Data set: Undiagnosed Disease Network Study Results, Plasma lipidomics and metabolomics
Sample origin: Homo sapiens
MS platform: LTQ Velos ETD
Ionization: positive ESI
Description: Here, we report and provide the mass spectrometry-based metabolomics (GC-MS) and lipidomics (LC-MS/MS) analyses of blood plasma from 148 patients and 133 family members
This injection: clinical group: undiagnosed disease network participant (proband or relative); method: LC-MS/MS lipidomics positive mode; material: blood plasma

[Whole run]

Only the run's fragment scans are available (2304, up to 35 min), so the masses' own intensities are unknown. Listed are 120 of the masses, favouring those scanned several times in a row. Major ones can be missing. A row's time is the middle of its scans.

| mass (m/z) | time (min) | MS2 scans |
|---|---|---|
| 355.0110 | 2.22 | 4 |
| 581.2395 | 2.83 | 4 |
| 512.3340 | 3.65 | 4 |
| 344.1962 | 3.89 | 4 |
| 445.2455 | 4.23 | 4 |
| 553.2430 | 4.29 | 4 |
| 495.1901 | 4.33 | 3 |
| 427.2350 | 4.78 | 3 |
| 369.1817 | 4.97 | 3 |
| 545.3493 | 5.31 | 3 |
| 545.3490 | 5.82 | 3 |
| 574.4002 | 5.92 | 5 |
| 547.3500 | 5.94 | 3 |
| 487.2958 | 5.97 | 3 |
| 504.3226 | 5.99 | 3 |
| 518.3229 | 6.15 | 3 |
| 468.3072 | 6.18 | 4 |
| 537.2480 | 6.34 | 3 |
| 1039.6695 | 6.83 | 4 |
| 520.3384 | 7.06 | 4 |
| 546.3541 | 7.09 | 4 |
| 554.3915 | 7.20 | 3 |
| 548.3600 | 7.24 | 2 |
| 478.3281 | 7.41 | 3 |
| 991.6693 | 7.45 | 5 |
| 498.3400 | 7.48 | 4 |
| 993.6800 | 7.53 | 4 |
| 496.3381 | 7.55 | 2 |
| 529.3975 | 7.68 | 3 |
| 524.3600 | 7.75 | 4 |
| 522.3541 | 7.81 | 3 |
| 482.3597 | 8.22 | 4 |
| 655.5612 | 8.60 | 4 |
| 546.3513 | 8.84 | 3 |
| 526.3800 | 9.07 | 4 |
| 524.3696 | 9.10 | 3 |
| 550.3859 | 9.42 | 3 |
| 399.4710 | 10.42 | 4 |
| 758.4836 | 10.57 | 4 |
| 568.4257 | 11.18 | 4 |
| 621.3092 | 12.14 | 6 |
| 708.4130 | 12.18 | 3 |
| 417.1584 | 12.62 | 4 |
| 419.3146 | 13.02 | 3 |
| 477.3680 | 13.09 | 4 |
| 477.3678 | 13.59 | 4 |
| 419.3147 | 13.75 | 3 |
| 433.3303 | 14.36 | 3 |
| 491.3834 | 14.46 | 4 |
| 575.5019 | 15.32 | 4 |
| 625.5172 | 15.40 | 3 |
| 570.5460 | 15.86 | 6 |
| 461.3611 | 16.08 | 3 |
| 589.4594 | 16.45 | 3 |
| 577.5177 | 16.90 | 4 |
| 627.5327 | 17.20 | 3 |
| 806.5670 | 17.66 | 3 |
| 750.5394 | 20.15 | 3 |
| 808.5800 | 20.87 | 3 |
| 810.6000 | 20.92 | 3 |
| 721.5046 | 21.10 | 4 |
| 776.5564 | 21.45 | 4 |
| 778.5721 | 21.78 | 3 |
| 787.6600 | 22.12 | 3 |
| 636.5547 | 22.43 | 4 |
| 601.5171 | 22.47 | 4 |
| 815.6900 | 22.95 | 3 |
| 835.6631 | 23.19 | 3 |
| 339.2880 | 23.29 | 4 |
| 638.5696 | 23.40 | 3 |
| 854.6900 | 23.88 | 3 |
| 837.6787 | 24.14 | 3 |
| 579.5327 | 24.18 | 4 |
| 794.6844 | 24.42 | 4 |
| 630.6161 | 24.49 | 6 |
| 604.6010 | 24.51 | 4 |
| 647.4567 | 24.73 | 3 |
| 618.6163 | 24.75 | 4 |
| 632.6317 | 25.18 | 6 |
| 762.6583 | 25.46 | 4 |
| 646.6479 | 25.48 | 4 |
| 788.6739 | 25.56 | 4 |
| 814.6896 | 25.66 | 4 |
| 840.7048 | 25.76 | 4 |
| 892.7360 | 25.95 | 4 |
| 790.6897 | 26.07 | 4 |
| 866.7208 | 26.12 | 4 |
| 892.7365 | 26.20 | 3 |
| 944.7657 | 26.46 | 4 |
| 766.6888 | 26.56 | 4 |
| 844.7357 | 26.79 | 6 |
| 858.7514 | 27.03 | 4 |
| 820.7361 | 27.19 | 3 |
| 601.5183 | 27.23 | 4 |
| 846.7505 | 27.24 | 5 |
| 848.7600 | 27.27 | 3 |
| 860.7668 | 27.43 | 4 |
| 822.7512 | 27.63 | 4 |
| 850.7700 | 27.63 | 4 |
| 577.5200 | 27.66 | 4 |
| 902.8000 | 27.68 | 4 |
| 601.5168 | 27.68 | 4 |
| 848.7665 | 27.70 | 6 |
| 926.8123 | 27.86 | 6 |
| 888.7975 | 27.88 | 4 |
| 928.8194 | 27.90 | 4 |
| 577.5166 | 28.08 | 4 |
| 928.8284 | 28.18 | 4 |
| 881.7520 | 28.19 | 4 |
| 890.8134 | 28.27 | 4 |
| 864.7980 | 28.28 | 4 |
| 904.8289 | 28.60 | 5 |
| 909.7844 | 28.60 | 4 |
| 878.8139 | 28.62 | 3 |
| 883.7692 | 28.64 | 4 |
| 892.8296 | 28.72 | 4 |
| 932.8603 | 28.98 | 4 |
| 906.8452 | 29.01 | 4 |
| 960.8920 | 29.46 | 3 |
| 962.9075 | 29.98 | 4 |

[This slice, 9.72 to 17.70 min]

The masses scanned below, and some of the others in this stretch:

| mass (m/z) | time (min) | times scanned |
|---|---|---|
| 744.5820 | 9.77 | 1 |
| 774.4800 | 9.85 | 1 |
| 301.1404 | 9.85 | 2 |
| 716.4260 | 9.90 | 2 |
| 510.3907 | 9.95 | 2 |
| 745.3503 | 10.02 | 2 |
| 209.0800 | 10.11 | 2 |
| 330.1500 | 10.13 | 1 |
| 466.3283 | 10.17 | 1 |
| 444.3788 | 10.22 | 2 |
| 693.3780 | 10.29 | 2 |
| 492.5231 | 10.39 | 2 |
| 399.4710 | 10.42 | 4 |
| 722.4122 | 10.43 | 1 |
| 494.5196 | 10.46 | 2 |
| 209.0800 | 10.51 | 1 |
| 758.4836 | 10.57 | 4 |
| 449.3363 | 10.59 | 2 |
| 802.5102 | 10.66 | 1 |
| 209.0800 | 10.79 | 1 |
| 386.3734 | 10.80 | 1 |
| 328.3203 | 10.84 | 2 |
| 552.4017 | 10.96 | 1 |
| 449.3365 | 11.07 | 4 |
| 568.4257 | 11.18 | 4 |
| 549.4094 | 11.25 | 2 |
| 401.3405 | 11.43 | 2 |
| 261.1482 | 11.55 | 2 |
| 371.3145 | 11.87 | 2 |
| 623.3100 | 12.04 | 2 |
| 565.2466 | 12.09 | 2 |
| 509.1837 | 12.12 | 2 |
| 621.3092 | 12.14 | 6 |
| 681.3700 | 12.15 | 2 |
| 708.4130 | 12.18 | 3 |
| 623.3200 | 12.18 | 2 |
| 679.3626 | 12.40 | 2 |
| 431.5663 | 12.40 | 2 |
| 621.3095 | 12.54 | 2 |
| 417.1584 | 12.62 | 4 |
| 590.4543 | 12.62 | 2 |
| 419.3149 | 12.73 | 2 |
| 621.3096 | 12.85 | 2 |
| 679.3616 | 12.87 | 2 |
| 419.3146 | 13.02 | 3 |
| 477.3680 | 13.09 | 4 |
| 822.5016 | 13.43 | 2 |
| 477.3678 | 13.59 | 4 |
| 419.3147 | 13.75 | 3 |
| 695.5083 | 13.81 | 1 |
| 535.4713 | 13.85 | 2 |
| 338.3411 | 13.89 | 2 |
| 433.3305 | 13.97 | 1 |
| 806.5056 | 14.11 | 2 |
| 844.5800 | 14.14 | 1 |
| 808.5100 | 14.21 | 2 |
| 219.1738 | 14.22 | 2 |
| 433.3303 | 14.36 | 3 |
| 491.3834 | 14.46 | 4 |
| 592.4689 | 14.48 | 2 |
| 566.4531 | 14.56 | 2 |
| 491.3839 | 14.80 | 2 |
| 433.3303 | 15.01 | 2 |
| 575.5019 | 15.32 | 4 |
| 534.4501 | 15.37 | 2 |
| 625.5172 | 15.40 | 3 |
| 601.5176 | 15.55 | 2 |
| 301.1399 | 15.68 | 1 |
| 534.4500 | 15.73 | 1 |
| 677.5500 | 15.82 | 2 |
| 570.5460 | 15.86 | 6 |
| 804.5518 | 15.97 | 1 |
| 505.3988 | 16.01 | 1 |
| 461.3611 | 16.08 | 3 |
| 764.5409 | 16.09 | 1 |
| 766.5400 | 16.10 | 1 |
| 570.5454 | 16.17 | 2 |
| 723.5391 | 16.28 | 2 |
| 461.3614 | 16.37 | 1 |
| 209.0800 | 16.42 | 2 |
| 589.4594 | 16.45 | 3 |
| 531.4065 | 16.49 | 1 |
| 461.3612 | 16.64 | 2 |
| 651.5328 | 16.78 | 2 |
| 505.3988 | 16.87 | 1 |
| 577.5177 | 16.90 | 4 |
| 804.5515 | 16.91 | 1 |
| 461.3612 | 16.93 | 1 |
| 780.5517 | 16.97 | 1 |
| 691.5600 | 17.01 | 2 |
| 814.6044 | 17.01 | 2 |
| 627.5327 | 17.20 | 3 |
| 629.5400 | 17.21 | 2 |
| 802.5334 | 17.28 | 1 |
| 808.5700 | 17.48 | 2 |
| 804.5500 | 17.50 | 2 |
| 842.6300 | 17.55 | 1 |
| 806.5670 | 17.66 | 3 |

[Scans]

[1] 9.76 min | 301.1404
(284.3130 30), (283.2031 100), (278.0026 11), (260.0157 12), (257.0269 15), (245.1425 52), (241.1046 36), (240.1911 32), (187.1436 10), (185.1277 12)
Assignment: Ion formula C16H22NaO4+; adduct and structure open. This ion alone may not settle the call.

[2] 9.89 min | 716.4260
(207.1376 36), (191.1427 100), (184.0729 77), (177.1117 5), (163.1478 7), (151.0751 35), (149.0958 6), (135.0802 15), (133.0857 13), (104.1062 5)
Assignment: Level 3: PC 32:9 | C40H62NO8P | [M+H]+. Sum composition; the individual chains are not resolved.
Peaks:
m/z 207.1376 C13H19O2+
m/z 191.1427 C13H19O+
m/z 184.0729 C5H15NO4P+
m/z 163.1478 C12H19+
m/z 151.0751 C9H11O2+
m/z 149.0958 C10H13O+
m/z 135.0802 C9H11O+
m/z 104.1062 C5H14NO+

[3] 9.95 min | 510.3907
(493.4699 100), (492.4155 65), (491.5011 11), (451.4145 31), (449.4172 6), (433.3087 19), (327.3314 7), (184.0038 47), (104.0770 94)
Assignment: Ion formula probably C26H57NO6P+. Much of the strong signal is not assigned to this ion.

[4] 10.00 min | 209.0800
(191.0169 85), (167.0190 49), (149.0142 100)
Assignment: Ion formula probably C11H13O4+. Much of the strong signal is not assigned to this ion.

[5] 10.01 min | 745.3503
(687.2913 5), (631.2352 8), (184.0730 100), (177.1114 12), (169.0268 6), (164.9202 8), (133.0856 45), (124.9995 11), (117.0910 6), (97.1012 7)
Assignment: Low-mass fragments fit 133.0856 C6H13O3+, 117.0910 C6H13O2+, 97.1012 C7H13+. Commonly read as 133.0856 (polyethylene glycol unit), though other structures fit.

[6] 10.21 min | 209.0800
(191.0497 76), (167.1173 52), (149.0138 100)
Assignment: Ion formula probably C11H13O4+. Much of the strong signal is not assigned to this ion.

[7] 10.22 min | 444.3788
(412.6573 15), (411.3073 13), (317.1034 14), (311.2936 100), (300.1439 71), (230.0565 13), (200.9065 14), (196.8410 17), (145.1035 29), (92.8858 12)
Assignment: Likely siloxane background ion. A better scan would help confirm this.

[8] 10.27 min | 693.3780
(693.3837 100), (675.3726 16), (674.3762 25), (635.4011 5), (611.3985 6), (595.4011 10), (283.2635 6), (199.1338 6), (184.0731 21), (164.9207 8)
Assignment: Mass differences fit H3PO4 to 595.4011.

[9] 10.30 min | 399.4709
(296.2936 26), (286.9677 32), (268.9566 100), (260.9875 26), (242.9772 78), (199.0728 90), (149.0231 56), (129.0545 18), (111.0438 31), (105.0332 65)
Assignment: Low-mass fragments fit 129.0545 C6H9O3+, 111.0438 C6H7O2+.

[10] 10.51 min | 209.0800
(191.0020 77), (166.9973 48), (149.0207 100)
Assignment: Ion formula probably C11H13O4+. Much of the strong signal is not assigned to this ion.

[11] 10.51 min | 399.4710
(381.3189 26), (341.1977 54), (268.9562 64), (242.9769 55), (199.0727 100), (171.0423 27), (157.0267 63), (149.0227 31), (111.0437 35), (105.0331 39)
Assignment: Low-mass fragments fit 111.0437 C6H7O2+.

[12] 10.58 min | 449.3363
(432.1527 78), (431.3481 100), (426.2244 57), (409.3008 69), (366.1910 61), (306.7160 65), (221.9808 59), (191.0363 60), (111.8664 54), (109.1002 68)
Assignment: Ion formula probably C26H45N2O4+. A better scan would help confirm this.

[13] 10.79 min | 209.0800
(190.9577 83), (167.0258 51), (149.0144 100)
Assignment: Ion formula probably C11H13O4+. Much of the strong signal is not assigned to this ion.

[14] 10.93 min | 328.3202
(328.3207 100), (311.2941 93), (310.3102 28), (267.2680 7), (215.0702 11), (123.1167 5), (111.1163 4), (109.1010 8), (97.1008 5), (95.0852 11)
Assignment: [M+H]+ of C20H41NO2; probably NAE 18:0, CCCCCCCCCCCCCCCCCC(=O)NCCO or a near isomer. Likely class: Organonitrogen compounds.
Peaks:
m/z 328.3207 C20H42NO2+ precursor
m/z 311.2941 C20H39O2+ (loss of NH3)
m/z 310.3102 C20H40NO+ (loss of H2O)
m/z 267.2680 C18H35O+ (loss of C2H7NO)
m/z 123.1167 C9H15+
m/z 111.1163 C8H15+
m/z 109.1010 C8H13+
m/z 97.1008 C7H13+
m/z 95.0852 C7H11+

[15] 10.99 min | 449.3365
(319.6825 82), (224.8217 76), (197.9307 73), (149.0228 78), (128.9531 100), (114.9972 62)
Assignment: Ion formula probably C26H45N2O4+. A better scan would help confirm this.

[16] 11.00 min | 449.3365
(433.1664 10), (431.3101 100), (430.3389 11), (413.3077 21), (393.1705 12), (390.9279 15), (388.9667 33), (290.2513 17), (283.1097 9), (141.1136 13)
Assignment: Ion formula probably C26H45N2O4+. A better scan would help confirm this. Much of the strong signal is not assigned to this ion.

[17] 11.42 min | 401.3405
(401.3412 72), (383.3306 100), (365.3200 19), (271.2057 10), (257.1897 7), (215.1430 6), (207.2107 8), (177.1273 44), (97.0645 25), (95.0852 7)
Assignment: Level 3: C27H44O2 | [M+H]+ | 7-alpha-hydroxy-4-cholesten-3-one or isomer | CC(C)CCCC(C)C1CCC2C3C(O)CC4=CC(=O)CCC4(C)C3CCC12C Could also be 7alpha-Hydroxy-4-cholesten-3-one (CC(C)CCCC(C)C1CCC2C3C(O)C=C4CC(=O)CCC4(C)C3CCC12C).
Peaks:
m/z 401.3412 C27H45O2+ precursor
m/z 383.3306 C27H43O+ (loss of H2O)
m/z 365.3200 C27H41+ (loss of 2 H2O)
m/z 271.2057 C19H27O+ (loss of C8H18O)
m/z 257.1897 C18H25O+ (loss of C9H20O)
m/z 207.2107 C15H27+ (loss of C12H18O2)
m/z 177.1273 C12H17O+
m/z 97.0645 C6H9O+
m/z 95.0852 C7H11+

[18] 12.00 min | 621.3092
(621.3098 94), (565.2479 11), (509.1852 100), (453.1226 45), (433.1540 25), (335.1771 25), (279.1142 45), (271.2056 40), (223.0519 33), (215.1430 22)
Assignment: C33H51O7P2+; most likely C33H50O7P2 as [M+H]+. No structure assigned.
Peaks:
m/z 621.3098 C33H51O7P2+ precursor
m/z 565.2479 C29H43O7P2+ (loss of C4H8)
m/z 509.1852 C25H35O7P2+ (loss of C8H16)
m/z 453.1226 C21H27O7P2+ (loss of C12H24)
m/z 433.1540 C19H31O7P2+ (loss of C14H20)
m/z 335.1771 C19H28O3P+
m/z 279.1142 C15H20O3P+
m/z 271.2056 C19H27O+
m/z 223.0519 C11H12O3P+
m/z 215.1430 C15H19O+

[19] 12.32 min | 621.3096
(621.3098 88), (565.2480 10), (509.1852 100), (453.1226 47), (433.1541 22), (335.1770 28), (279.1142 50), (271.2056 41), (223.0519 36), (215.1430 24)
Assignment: C33H51O7P2+; most likely C33H50O7P2 as [M+H]+. No structure assigned.
Peaks:
m/z 621.3098 C33H51O7P2+ precursor
m/z 565.2480 C29H43O7P2+ (loss of C4H8)
m/z 509.1852 C25H35O7P2+ (loss of C8H16)
m/z 453.1226 C21H27O7P2+ (loss of C12H24)
m/z 433.1541 C19H31O7P2+ (loss of C14H20)
m/z 335.1770 C19H28O3P+
m/z 279.1142 C15H20O3P+
m/z 271.2056 C19H27O+
m/z 223.0519 C11H12O3P+
m/z 215.1430 C15H19O+

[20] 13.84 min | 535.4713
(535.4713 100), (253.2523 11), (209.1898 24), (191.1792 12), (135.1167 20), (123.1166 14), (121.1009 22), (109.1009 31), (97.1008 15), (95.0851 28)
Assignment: Ion formula C34H63O4+; adduct and structure open. Likely class: Glycerolipids.
Peaks:
m/z 535.4713 C34H63O4+ precursor
m/z 253.2523 C17H33O+
m/z 209.1898 C14H25O+
m/z 191.1792 C14H23+
m/z 135.1167 C10H15+
m/z 123.1166 C9H15+
m/z 121.1009 C9H13+
m/z 109.1009 C8H13+
m/z 97.1008 C7H13+
m/z 95.0851 C7H11+

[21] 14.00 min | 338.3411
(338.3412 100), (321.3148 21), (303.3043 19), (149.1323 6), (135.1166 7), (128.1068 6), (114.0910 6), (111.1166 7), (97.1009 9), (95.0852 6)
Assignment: Lipid FA 22:1 amide (C22H43NO, [M+H]+), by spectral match.
Peaks:
m/z 338.3412 C22H44NO+ precursor
m/z 321.3148 C22H41O+ (loss of NH3)
m/z 303.3043 C22H39+ (loss of H2O + NH3)
m/z 149.1323 C11H17+
m/z 135.1166 C10H15+
m/z 128.1068 C7H14NO+
m/z 114.0910 C6H12NO+
m/z 111.1166 C8H15+
m/z 97.1009 C7H13+

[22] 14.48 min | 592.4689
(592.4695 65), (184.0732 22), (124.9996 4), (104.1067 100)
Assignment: [M+H]+ of LPC O-24:1, C32H66NO6P.
Peaks:
m/z 592.4695 C32H67NO6P+ precursor
m/z 184.0732 C5H15NO4P+
m/z 124.9996 C2H6O4P+
m/z 104.1067 C5H14NO+

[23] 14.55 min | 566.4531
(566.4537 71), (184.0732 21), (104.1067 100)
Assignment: Ion formula C30H65NO6P+; adduct and structure open. Likely class: Glycerophospholipids.
Peaks:
m/z 566.4537 C30H65NO6P+ precursor
m/z 184.0732 C5H15NO4P+
m/z 104.1067 C5H14NO+

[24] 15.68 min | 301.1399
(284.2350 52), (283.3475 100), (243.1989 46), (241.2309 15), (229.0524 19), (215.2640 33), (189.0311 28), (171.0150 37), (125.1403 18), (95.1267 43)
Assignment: Ion formula probably C16H22NaO4+. A better scan would help confirm this.

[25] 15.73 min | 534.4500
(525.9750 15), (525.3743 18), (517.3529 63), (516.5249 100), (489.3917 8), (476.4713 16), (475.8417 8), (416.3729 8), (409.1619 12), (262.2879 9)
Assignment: Ion formula probably C33H60NO4+. A better scan would help confirm this. Much of the strong signal is not assigned to this ion.

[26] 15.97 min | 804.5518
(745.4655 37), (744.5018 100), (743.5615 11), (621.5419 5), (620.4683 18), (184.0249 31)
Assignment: Ion formula probably C46H79NO8P+. This ion alone may not settle the call.

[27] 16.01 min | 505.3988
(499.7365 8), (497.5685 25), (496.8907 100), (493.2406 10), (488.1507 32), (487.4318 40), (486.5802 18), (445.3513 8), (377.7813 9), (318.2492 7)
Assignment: Ion formula probably C30H53N2O4+. A better scan would help confirm this. Much of the strong signal is not assigned to this ion.

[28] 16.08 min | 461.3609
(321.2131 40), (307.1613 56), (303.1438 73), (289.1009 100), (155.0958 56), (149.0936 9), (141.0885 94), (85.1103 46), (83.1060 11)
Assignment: Ion formula C29H49O4+; adduct and structure open. A better scan would help confirm this. Much of the strong signal is not assigned to this ion.

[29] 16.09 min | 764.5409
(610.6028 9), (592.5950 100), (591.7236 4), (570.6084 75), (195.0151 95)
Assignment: Ion formula probably C40H79NO10P+. A better scan would help confirm this.
Peaks:
m/z 195.0151 C8H5NO5+•

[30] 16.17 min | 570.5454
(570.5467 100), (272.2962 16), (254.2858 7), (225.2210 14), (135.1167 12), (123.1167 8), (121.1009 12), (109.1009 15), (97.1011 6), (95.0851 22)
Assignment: Low-mass fragments fit 135.1167 C10H15+, 123.1167 C9H15+, 121.1009 C9H13+, 109.1009 C8H13+, 97.1011 C7H13+, 95.0851 C7H11+.

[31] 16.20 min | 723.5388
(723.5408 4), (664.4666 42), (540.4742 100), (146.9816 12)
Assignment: A weak lead: SM 34:2;O2, C39H77N2O6P, [M+Na]+.
Peaks:
m/z 723.5408 C39H77N2NaO6P+ precursor
m/z 664.4666 C36H68NNaO6P+ (loss of C3H9N)
m/z 146.9816 C2H5NaO4P+

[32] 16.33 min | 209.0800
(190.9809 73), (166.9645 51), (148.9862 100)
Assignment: Ion formula probably C11H13O4+. A better scan would help confirm this. Much of the strong signal is not assigned to this ion.

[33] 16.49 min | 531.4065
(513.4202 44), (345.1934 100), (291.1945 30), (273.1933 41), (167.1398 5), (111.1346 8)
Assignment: C30H59O5S+; most likely C30H58O5S as [M+H]+. No structure assigned. Much of the strong signal is not assigned to this ion.

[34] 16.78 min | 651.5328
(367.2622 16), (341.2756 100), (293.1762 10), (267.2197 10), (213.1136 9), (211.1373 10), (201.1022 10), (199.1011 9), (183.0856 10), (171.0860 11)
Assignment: Ion formula probably C43H71O4+. A better scan would help confirm this. Much of the strong signal is not assigned to this ion.

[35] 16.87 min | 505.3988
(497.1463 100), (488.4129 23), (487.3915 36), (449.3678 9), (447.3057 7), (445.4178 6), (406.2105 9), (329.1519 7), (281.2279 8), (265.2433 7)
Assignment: Ion formula probably C30H53N2O4+. A better scan would help confirm this. Much of the strong signal is not assigned to this ion.

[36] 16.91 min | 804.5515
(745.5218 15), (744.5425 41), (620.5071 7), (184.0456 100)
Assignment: Ion formula probably C46H79NO8P+. A better scan would help confirm this.

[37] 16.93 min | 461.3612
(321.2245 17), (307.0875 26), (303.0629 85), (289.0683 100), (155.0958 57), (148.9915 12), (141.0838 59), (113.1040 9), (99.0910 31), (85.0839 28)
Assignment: Ion formula probably C29H49O4+. A better scan would help confirm this. Much of the strong signal is not assigned to this ion.

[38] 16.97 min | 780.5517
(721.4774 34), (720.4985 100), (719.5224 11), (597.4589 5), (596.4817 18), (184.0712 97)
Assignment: Ion formula C44H79NO8P+; adduct and structure open.

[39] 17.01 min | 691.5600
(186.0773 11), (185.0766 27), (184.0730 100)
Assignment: Likely inorganic or metal-containing ion. A better scan would help confirm this.

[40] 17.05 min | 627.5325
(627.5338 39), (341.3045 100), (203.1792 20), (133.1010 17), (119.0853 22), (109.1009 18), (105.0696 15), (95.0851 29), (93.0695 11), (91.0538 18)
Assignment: Ion formula probably C41H71O4+.
Peaks:
m/z 627.5338 C41H71O4+ precursor
m/z 341.3045 C21H41O3+
m/z 203.1792 C15H23+
m/z 133.1010 C10H13+
m/z 119.0853 C9H11+
m/z 109.1009 C8H13+
m/z 105.0696 C8H9+
m/z 95.0851 C7H11+
m/z 93.0695 C7H9+
m/z 91.0538 C7H7+

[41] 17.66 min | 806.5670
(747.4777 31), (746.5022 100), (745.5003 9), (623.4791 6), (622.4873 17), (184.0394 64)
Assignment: Ion formula probably C46H81NO8P+. A better scan would help confirm this.

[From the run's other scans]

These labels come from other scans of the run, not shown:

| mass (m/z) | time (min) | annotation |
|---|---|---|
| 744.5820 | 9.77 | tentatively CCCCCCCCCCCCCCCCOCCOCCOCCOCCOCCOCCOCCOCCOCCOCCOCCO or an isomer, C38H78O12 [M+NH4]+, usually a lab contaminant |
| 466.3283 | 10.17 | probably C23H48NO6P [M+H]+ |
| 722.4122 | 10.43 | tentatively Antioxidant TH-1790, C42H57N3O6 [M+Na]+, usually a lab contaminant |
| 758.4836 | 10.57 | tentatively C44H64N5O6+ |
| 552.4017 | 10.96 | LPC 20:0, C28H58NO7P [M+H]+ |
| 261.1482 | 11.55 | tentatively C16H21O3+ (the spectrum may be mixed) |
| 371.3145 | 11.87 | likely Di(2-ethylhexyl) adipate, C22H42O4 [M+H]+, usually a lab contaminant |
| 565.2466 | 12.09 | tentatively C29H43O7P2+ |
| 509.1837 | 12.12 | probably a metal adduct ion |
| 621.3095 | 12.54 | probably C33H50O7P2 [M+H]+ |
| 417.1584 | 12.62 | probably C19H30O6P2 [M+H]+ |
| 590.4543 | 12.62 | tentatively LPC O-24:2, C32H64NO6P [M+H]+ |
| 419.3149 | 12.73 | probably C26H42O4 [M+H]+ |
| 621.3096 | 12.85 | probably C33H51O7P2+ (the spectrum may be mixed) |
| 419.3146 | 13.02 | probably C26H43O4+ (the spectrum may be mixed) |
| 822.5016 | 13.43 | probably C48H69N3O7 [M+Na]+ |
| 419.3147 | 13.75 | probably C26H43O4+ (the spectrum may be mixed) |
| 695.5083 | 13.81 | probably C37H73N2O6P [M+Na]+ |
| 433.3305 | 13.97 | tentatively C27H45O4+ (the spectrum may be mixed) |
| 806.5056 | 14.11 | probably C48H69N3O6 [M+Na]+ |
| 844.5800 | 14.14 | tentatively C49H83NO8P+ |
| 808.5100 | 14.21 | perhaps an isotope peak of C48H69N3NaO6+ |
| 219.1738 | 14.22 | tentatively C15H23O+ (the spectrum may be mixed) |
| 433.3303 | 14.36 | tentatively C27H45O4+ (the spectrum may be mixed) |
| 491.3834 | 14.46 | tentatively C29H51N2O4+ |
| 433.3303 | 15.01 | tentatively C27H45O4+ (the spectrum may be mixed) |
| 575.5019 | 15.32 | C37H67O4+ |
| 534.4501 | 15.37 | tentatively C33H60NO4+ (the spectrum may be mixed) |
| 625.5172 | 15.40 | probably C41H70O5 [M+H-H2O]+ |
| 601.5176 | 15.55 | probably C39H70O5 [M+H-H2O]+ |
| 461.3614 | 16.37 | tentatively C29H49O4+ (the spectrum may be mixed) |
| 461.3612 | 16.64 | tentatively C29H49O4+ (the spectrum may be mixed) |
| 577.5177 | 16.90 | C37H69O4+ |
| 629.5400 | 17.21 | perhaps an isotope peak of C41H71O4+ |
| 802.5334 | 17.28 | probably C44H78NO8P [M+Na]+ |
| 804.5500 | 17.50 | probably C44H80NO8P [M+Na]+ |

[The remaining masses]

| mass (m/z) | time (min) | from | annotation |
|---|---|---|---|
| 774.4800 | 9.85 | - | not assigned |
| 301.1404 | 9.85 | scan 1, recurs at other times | probably C16H22NaO4+ (perhaps background, or a peak's tail) |
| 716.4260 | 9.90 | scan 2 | PC 32:9, C40H62NO8P [M+H]+ |
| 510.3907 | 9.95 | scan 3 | tentatively C26H57NO6P+ (the spectrum may be mixed) |
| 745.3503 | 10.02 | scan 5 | not assigned |
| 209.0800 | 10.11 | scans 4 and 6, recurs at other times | tentatively C11H13O4+ (the spectrum may be mixed) (perhaps background, or a peak's tail) |
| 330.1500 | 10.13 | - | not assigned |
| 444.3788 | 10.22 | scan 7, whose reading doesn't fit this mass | not assigned |
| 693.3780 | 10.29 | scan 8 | not assigned |
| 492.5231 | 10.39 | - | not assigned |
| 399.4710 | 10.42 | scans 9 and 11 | not assigned |
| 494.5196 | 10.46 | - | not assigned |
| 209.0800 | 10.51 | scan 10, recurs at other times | tentatively C11H13O4+ (the spectrum may be mixed) (perhaps background, or a peak's tail) |
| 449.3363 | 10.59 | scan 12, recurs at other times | tentatively C26H45N2O4+ (perhaps background, or a peak's tail) |
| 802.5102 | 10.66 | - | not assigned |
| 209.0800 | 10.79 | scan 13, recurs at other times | tentatively C11H13O4+ (the spectrum may be mixed) (perhaps background, or a peak's tail) |
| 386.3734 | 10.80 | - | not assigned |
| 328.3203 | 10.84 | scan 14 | likely NAE 18:0 or an isomer, C20H41NO2 [M+H]+ |
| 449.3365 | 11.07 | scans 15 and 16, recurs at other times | tentatively C26H45N2O4+ (perhaps background, or a peak's tail) |
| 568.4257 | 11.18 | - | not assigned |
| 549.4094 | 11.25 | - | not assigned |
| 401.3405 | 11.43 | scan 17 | tentatively 7-alpha-hydroxy-4-cholesten-3-one or an isomer, C27H44O2 [M+H]+ |
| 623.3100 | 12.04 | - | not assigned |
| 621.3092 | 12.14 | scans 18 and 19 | probably C33H50O7P2 [M+H]+ |
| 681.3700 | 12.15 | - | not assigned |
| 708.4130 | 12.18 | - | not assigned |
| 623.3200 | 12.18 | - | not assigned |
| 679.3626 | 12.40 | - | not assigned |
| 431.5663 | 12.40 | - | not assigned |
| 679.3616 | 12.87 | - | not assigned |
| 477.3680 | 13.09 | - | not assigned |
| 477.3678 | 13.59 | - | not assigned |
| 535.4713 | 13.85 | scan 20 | C34H63O4+ |
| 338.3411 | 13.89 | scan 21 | putatively FA 22:1 amide, C22H43NO [M+H]+, usually a lab contaminant |
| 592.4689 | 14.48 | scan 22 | LPC O-24:1, C32H66NO6P [M+H]+ |
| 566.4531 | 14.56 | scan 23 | C30H65NO6P+ |
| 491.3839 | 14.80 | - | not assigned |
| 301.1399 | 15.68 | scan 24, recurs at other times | tentatively C16H22NaO4+ (perhaps background, or a peak's tail) |
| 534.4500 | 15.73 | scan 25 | tentatively C33H60NO4+ (the spectrum may be mixed) |
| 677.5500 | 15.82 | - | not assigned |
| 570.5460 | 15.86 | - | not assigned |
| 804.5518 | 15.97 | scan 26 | tentatively C46H79NO8P+ |
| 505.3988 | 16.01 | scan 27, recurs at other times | tentatively C30H53N2O4+ (the spectrum may be mixed) (perhaps background, or a peak's tail) |
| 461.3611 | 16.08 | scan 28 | probably C29H49O4+ (the spectrum may be mixed) |
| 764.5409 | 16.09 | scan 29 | tentatively C40H79NO10P+ |
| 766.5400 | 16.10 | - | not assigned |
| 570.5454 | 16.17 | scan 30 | not assigned |
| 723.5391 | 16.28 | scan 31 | tentatively SM 34:2;O2, C39H77N2O6P [M+Na]+ |
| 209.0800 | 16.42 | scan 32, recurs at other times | tentatively C11H13O4+ (the spectrum may be mixed) (perhaps background, or a peak's tail) |
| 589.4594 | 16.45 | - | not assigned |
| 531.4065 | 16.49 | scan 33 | probably C30H58O5S [M+H]+ (the spectrum may be mixed) |
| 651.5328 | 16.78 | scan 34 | tentatively C43H71O4+ (the spectrum may be mixed) |
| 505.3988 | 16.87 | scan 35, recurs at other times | tentatively C30H53N2O4+ (the spectrum may be mixed) (perhaps background, or a peak's tail) |
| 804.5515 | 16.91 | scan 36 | tentatively C46H79NO8P+ |
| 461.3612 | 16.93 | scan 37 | tentatively C29H49O4+ (the spectrum may be mixed) |
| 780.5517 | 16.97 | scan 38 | probably C44H79NO8P+ |
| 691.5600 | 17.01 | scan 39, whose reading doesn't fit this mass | not assigned |
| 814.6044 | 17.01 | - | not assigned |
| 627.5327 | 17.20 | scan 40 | tentatively C41H71O4+ |
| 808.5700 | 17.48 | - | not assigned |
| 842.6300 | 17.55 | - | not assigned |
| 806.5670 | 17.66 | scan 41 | tentatively C46H81NO8P+ |